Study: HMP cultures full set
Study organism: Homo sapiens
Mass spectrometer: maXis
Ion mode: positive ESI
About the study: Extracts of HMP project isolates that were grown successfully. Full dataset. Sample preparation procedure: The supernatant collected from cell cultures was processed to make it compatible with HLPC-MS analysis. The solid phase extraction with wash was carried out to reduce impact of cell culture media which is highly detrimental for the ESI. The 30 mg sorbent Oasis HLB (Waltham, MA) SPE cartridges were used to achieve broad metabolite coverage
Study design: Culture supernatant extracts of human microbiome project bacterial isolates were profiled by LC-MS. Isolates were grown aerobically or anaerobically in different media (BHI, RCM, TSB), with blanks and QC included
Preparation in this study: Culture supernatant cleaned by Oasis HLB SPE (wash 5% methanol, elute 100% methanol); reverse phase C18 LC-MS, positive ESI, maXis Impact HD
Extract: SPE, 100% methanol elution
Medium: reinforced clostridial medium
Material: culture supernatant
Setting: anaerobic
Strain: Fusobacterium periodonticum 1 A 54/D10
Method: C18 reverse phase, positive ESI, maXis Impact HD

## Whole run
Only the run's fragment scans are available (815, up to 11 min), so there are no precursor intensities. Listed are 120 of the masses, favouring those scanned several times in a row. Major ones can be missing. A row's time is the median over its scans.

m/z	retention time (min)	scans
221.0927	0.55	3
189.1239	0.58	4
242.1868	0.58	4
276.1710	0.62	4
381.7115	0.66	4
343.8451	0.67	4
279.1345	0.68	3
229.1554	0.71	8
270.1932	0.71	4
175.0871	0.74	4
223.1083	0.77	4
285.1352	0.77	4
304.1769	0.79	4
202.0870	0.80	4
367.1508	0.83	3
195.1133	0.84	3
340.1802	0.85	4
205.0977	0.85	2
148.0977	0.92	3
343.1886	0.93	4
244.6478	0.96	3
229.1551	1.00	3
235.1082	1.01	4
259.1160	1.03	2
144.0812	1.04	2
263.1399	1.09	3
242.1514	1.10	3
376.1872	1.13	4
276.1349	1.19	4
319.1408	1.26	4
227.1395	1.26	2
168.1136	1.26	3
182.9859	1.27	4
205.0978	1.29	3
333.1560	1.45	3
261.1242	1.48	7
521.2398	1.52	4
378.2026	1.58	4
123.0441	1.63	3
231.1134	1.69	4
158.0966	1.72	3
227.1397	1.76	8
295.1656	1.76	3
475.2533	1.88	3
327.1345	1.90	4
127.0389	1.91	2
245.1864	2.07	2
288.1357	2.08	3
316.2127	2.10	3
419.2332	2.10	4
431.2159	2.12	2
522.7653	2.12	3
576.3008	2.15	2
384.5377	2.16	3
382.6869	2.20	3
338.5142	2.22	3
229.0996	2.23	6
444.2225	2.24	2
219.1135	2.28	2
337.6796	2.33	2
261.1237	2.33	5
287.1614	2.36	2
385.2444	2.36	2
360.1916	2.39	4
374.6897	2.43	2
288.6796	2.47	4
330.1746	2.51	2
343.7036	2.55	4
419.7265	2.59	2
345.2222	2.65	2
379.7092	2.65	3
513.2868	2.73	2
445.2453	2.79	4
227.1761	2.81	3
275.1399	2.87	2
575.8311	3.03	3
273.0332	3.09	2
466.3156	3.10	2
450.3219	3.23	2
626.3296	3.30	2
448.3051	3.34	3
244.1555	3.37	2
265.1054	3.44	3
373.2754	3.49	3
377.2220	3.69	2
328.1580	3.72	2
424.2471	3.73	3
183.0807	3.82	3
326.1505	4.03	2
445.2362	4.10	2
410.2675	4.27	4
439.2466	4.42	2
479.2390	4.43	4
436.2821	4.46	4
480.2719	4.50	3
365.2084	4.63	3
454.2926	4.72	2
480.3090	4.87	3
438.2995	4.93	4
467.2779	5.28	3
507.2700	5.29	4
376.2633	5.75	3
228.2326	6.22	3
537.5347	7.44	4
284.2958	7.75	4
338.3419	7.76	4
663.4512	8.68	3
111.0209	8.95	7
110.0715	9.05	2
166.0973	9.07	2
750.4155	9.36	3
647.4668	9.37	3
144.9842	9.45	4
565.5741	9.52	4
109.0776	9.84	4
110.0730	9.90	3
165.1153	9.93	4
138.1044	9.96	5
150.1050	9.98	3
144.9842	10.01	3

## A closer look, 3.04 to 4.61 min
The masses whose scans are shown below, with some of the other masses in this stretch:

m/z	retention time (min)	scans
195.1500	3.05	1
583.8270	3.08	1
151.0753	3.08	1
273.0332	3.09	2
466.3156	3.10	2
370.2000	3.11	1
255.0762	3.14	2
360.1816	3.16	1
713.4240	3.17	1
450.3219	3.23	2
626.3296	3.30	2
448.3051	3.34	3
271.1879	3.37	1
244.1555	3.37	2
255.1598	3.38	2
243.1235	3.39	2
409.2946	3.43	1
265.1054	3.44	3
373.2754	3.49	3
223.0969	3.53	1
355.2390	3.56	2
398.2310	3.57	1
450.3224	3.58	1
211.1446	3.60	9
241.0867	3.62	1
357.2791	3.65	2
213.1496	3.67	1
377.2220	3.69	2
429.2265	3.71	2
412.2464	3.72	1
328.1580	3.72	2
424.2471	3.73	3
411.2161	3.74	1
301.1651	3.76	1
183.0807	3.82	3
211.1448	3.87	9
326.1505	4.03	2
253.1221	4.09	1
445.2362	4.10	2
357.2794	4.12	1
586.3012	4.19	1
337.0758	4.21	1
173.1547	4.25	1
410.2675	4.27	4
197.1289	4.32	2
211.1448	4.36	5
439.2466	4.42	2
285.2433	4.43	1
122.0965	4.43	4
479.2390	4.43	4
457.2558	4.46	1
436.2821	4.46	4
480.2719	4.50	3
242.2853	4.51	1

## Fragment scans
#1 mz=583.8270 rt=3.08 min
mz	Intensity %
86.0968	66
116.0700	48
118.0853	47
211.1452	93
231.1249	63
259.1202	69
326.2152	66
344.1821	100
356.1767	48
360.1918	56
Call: By mass alone: 118.0853 C5H12NO2+, 116.0700 C5H10NO2+, 86.0968 C5H12N+.

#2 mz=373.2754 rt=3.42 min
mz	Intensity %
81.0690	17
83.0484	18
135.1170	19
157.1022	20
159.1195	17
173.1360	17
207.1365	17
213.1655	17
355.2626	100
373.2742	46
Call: Tentative composition C24H37O3+.

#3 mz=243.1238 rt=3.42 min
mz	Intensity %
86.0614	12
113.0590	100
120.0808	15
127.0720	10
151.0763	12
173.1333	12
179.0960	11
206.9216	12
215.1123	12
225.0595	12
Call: By mass alone: 173.1333 C13H17+, 120.0808 C8H10N+.

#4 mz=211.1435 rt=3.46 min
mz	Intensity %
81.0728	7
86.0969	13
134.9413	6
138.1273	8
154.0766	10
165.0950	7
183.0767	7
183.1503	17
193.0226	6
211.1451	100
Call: [M+H]+ of C11H18N2O2; a weak lead is Cyclo(proline-leucine), CC(C)CC1NC(=O)C2CCCN2C1=O or something close to it.

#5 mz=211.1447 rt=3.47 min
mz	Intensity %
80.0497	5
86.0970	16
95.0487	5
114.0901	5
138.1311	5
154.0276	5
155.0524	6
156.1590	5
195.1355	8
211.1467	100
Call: By mass alone: 86.0970 C5H12N+, 80.0497 C5H6N+.

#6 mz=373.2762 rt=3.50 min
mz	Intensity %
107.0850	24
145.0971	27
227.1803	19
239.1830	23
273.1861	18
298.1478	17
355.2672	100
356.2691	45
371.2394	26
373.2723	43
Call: Tentative composition C24H37O3+. Some main peaks are unassigned, so the spectrum may be mixed.

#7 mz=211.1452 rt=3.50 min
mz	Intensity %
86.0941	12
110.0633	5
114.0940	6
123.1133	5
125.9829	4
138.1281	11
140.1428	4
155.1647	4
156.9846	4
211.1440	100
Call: Tentative composition C11H19N2O2+.

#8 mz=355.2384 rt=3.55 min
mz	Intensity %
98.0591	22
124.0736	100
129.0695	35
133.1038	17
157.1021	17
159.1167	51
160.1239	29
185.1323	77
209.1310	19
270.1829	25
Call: Tentative composition C22H31N2O2+. Confidence 0.59.

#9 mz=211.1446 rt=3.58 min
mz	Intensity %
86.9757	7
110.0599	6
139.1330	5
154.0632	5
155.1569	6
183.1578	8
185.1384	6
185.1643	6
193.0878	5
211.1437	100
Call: Tentative composition C11H19N2O2+.

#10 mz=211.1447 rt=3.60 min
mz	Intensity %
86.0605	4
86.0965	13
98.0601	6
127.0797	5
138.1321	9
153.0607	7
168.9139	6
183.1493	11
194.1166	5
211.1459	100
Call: Neutral losses: CO to 183.1493. By mass alone: 86.0965 C5H12N+, 86.0605 C4H8NO+.

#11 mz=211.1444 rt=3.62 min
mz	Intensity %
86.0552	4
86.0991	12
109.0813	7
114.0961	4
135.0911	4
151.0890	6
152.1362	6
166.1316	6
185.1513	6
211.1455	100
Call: Ion formula C11H19N2O2+; adduct and structure open. A better scan would help confirm this.

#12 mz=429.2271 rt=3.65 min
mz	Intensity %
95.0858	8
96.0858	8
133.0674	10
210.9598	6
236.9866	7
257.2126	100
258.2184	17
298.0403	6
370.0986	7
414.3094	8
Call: Tentative composition C18H38O9P+. A better scan would help confirm this. Confidence 0.75.

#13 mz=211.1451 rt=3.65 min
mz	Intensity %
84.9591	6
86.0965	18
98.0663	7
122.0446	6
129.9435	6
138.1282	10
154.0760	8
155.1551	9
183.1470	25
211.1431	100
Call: Ion formula C11H19N2O2+; adduct and structure open. A better scan would help confirm this.

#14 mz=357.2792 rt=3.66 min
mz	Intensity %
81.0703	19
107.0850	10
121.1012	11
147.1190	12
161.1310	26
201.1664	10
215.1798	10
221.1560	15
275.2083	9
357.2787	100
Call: Ion formula C24H37O2+; adduct and structure open.

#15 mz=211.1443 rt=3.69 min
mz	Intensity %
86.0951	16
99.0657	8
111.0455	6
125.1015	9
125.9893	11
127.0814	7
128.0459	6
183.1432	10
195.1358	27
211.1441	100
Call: Ion formula C11H19N2O2+; adduct and structure open. A better scan would help confirm this.

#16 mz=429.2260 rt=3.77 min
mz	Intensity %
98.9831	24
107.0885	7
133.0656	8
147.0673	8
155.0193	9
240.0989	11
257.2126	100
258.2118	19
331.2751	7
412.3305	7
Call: Tentative composition C18H38O9P+. Confidence 0.84.

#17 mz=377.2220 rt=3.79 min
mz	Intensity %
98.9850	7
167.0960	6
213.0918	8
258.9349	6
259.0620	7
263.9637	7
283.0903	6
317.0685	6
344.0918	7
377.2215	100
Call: Tentative composition C22H30N2NaO2+. Another ion of the same compound would help confirm this.

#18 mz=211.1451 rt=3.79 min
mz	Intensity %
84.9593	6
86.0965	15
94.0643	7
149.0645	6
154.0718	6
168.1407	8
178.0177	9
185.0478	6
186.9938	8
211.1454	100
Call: Ion formula C11H19N2O2+; adduct and structure open. A better scan would help confirm this.

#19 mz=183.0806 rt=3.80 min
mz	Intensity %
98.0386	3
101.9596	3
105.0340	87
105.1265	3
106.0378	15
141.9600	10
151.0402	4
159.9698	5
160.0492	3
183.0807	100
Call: [M+H]+ of C13H10O, probably Benzophenone, O=C(c1ccccc1)c1ccccc1. Confidence 0.87. Class: Benzene and substituted derivatives. A better scan would help confirm this.
Chance of each structure for C13H10O [M+H]+: Benzophenone, O=C(c1ccccc1)c1ccccc1 0.87 | not listed 0.13

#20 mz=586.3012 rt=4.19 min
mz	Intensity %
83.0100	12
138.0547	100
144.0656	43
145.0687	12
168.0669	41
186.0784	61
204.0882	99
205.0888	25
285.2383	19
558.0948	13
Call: Tentative composition C32H44NO9+.

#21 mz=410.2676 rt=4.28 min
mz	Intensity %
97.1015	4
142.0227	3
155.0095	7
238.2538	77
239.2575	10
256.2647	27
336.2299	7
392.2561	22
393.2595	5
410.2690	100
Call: [M+H]+ of LPE O-14:1, C19H40NO6P. Confidence 0.90.

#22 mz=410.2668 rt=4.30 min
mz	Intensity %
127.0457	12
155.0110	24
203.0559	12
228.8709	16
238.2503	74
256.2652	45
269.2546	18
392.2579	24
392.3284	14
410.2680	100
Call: Ion formula C19H41NO6P+; adduct and structure open. A better scan would help confirm this.

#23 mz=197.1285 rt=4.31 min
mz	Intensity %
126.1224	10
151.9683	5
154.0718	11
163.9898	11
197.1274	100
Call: C10H17N2O2+; most likely C10H16N2O2 as [M+H]+. No structure assigned.

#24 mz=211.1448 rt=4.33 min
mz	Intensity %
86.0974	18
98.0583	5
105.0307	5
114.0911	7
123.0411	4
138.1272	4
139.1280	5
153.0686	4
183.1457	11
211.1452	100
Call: [M+H]+ of C11H18N2O2; a weak lead is Cyclo(proline-leucine), CC(C)CC1NC(=O)C2CCCN2C1=O or something close to it.

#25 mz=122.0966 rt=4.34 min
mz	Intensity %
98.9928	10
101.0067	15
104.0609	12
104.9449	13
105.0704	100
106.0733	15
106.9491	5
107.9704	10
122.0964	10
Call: Ion formula C8H12N+; adduct and structure open. Confidence 1.00.

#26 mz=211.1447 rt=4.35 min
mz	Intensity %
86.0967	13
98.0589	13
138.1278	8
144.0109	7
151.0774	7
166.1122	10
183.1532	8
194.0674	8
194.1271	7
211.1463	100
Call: By mass alone: 138.1278 C9H16N+, 86.0967 C5H12N+.

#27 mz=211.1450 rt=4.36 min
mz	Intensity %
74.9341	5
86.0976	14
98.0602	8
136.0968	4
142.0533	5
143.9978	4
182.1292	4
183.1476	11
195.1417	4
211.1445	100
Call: Tentative composition C11H19N2O2+.

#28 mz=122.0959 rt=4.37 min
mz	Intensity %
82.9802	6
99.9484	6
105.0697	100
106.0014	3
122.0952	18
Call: Ion formula C8H12N+; adduct and structure open. Confidence 1.00.

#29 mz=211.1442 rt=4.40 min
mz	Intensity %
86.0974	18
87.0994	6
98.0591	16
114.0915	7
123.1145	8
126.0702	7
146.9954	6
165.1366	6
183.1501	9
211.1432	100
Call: [M+H]+ of C11H18N2O2; a weak lead is Cyclo(proline-leucine), CC(C)CC1NC(=O)C2CCCN2C1=O or something close to it. Confidence 0.60. Class: Carboxylic acids and derivatives.
Chance of each structure for C11H18N2O2 [M+H]+: Cyclo(proline-leucine), CC(C)CC1NC(=O)C2CCCN2C1=O 0.39 | CCCCC1NC(=O)C2CCCN2C1=O 0.09 | not listed 0.52

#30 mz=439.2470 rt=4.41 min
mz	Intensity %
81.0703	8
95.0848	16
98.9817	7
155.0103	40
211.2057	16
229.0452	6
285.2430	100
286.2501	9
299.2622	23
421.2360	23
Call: Tentative composition C20H40O8P+. Confidence 0.75. Class: Glycerophospholipids.

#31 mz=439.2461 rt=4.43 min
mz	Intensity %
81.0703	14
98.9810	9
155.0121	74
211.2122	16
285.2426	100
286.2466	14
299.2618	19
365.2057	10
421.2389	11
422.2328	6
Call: Tentative composition C20H40O8P+. Confidence 0.75. Class: Glycerophospholipids.

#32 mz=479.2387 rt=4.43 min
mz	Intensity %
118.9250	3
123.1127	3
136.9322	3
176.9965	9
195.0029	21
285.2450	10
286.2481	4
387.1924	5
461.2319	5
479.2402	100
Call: Ion formula C20H41NaO9P+; adduct and structure open. Another ion of the same compound would help confirm this.

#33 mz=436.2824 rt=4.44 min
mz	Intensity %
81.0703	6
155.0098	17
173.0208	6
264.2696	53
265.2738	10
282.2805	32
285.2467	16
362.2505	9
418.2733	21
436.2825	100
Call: Tentatively the lipid LPE O-16:2 (C21H42NO6P, [M+H]+). Confidence 0.64.

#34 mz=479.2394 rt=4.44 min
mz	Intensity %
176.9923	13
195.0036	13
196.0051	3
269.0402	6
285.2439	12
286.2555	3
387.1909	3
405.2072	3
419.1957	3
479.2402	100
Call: Tentative composition C20H41NaO9P+. A better scan would help confirm this.

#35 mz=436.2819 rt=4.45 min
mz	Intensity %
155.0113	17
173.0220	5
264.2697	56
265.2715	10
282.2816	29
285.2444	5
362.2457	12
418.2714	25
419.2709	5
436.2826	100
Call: Tentatively the lipid LPE O-16:2 (C21H42NO6P, [M+H]+). Confidence 0.66.

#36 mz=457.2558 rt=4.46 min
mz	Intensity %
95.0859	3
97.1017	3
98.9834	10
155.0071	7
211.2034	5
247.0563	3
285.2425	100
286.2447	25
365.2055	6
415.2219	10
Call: Tentatively the lipid LPG 14:0 (C20H41O9P, [M+H]+). A better scan would help confirm this. Confidence 0.69.

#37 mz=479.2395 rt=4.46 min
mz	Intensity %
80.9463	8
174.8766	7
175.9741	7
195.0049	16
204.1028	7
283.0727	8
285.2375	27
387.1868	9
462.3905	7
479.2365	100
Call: Elutes with scan 36, and the two masses fit one molecule, C20H41O9P, as [M+H]+ there and [M+Na]+ here. So this ion is probably C20H41NaO9P+.

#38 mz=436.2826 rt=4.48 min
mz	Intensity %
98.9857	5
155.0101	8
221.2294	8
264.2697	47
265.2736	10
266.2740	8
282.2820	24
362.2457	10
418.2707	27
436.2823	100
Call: Tentatively the lipid LPE O-16:2 (C21H42NO6P, [M+H]+). Confidence 0.69.

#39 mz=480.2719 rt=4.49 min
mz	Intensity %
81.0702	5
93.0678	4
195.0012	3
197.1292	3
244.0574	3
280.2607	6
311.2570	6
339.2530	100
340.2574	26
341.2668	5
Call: Ion formula C22H43NO8P+; adduct and structure open. Confidence 0.90. Class: Glycerophospholipids.

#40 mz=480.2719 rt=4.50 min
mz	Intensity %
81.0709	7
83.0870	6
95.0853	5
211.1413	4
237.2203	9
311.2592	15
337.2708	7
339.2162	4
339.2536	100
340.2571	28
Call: Tentative composition C22H43NO8P+. Confidence 0.85. Class: Glycerophospholipids.

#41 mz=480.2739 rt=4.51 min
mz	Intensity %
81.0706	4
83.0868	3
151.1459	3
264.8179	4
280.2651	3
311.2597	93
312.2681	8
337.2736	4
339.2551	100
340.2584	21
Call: Tentative composition C22H43NO8P+. Confidence 0.83. Class: Glycerophospholipids. A better scan would help confirm this.

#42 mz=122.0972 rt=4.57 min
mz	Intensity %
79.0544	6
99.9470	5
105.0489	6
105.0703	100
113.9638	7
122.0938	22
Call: Ion formula C8H12N+; adduct and structure open. Confidence 1.00. Class: Benzene and substituted derivatives.

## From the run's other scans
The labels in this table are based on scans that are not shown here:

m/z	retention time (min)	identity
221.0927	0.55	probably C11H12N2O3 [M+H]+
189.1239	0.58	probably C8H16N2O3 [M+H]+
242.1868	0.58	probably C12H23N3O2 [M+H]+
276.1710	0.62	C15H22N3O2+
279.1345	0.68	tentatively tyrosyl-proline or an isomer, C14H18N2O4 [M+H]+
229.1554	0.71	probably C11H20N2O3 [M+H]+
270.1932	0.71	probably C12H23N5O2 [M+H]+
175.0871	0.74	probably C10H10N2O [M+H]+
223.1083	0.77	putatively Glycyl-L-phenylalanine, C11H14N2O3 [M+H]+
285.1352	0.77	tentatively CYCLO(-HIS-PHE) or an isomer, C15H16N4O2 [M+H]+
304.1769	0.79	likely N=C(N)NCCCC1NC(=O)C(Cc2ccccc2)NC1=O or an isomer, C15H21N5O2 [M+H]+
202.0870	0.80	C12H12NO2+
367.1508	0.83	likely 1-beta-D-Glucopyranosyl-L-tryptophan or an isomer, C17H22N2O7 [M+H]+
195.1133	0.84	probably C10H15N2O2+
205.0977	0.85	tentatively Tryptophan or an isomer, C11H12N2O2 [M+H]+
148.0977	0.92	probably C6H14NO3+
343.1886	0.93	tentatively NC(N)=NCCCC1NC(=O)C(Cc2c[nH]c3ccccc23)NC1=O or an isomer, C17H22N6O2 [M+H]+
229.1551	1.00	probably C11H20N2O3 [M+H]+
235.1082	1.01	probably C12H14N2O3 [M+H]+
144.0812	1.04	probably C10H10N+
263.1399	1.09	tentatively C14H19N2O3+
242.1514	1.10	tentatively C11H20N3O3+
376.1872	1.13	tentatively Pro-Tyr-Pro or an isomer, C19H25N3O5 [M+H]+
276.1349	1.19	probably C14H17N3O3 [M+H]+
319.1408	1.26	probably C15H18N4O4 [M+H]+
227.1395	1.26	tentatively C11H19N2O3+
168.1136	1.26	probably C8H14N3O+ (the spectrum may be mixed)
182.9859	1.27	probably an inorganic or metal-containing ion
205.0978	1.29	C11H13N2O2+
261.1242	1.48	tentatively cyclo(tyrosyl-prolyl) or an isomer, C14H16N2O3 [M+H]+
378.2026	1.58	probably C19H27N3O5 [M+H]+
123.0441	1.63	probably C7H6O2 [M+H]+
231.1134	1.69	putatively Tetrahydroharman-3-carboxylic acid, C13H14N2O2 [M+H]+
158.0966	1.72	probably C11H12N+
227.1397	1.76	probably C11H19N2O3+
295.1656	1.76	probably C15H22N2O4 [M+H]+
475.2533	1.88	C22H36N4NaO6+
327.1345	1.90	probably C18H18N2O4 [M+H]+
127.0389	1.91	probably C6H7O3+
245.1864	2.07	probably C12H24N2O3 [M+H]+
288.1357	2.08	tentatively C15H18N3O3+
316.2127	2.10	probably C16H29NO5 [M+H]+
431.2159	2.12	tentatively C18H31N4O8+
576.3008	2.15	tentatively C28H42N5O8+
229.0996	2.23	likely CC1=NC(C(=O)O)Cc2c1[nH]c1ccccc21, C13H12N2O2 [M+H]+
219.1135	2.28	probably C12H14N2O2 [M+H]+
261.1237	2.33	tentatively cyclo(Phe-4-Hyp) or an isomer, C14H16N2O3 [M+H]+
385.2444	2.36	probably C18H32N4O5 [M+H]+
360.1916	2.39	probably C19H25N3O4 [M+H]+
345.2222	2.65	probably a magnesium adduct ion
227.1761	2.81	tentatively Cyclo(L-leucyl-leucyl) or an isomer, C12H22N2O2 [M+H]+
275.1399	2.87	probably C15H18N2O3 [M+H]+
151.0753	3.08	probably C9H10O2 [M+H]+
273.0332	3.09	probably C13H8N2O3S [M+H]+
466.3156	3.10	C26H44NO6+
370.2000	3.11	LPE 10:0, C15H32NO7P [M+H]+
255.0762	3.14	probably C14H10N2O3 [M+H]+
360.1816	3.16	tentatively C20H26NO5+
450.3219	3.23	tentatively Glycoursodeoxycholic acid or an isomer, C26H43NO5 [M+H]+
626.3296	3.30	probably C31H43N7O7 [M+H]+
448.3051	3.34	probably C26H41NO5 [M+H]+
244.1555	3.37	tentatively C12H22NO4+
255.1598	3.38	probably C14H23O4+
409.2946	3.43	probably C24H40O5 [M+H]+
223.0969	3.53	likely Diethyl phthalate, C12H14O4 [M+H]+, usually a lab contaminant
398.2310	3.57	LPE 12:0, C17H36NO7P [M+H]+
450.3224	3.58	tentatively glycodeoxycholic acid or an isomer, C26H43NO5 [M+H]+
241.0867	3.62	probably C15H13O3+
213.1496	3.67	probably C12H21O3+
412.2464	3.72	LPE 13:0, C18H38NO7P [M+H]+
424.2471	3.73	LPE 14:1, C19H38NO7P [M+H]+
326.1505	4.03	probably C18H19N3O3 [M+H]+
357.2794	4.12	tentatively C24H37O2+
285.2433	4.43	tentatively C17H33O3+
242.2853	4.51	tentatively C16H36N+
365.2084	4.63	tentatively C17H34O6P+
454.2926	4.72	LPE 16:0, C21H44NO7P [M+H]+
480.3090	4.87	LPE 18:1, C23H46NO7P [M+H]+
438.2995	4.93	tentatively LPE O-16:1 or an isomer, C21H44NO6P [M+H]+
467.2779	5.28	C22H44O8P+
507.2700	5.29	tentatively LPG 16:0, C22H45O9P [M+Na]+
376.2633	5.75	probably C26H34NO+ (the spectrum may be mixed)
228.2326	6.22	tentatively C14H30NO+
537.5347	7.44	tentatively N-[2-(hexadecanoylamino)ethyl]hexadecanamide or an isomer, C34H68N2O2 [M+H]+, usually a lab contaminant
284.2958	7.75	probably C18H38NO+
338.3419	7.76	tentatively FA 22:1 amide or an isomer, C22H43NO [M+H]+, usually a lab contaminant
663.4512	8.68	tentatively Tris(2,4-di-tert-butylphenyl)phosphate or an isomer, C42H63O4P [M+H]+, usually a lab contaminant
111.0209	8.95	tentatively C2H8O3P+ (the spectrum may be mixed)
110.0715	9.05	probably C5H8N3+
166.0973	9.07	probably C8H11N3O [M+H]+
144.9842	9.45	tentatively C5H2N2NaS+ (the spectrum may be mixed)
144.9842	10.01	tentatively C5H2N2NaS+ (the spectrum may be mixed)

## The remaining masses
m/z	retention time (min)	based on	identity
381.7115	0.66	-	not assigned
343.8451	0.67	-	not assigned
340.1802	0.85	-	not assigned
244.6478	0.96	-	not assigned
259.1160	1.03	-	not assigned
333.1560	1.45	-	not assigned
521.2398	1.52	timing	probably [2M+H]+ of the molecule that gives 261.1242 (tentatively cyclo(tyrosyl-prolyl) or an isomer)
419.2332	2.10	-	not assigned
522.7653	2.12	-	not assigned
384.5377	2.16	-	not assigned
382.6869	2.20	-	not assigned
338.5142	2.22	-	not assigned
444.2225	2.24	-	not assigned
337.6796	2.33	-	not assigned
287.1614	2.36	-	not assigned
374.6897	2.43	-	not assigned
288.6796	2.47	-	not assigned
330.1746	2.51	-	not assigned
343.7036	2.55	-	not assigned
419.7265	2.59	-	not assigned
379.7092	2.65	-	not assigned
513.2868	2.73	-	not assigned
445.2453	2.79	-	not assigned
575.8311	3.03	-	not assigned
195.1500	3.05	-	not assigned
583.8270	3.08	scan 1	not assigned
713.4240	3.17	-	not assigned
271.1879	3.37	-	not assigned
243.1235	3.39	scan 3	not assigned
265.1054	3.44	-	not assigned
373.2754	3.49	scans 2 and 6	tentatively C24H37O3+
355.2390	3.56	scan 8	tentatively C22H31N2O2+
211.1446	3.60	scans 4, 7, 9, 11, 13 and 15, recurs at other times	tentatively Cyclo(proline-leucine) or an isomer, C11H18N2O2 [M+H]+ (perhaps background, or a peak's tail)
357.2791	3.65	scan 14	probably C24H37O2+
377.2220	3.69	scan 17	tentatively C22H30N2NaO2+
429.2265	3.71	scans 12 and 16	tentatively C18H38O9P+
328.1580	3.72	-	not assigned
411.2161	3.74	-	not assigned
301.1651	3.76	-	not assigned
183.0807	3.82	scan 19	likely Benzophenone, C13H10O [M+H]+, usually a lab contaminant
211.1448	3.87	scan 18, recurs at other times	probably C11H19N2O2+ (perhaps background, or a peak's tail)
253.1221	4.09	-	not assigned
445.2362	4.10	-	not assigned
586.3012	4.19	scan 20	tentatively C32H44NO9+
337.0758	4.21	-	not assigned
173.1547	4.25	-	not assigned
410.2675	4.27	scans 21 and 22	LPE O-14:1, C19H40NO6P [M+H]+
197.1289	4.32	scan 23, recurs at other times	probably C10H16N2O2 [M+H]+ (perhaps background, or a peak's tail)
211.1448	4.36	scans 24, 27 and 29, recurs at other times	tentatively Cyclo(proline-leucine) or an isomer, C11H18N2O2 [M+H]+ (perhaps background, or a peak's tail)
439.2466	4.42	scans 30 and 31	tentatively C20H40O8P+
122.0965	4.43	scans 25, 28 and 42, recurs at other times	C8H12N+ (perhaps background, or a peak's tail)
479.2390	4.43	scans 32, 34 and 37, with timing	probably [M+Na]+ of the molecule that gives 457.2558 (tentatively LPG 14:0)
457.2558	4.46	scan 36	tentatively LPG 14:0, C20H41O9P [M+H]+
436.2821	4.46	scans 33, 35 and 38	tentatively LPE O-16:2, C21H42NO6P [M+H]+
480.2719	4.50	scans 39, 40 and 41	C22H43NO8P+
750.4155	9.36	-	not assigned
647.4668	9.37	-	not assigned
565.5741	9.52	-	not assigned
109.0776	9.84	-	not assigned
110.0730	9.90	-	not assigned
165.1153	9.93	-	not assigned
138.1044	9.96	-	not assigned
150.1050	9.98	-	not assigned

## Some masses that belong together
- At 1.48 min, 2 masses probably come from one molecule, tentatively cyclo(tyrosyl-prolyl) or an isomer (C14H16N2O3): 261.1242 [M+H]+ and 521.2398 [2M+H]+.
- At 4.46 min, 2 masses probably come from one molecule, tentatively LPG 14:0 (C20H41O9P): 457.2558 [M+H]+ and 479.2390 [M+Na]+.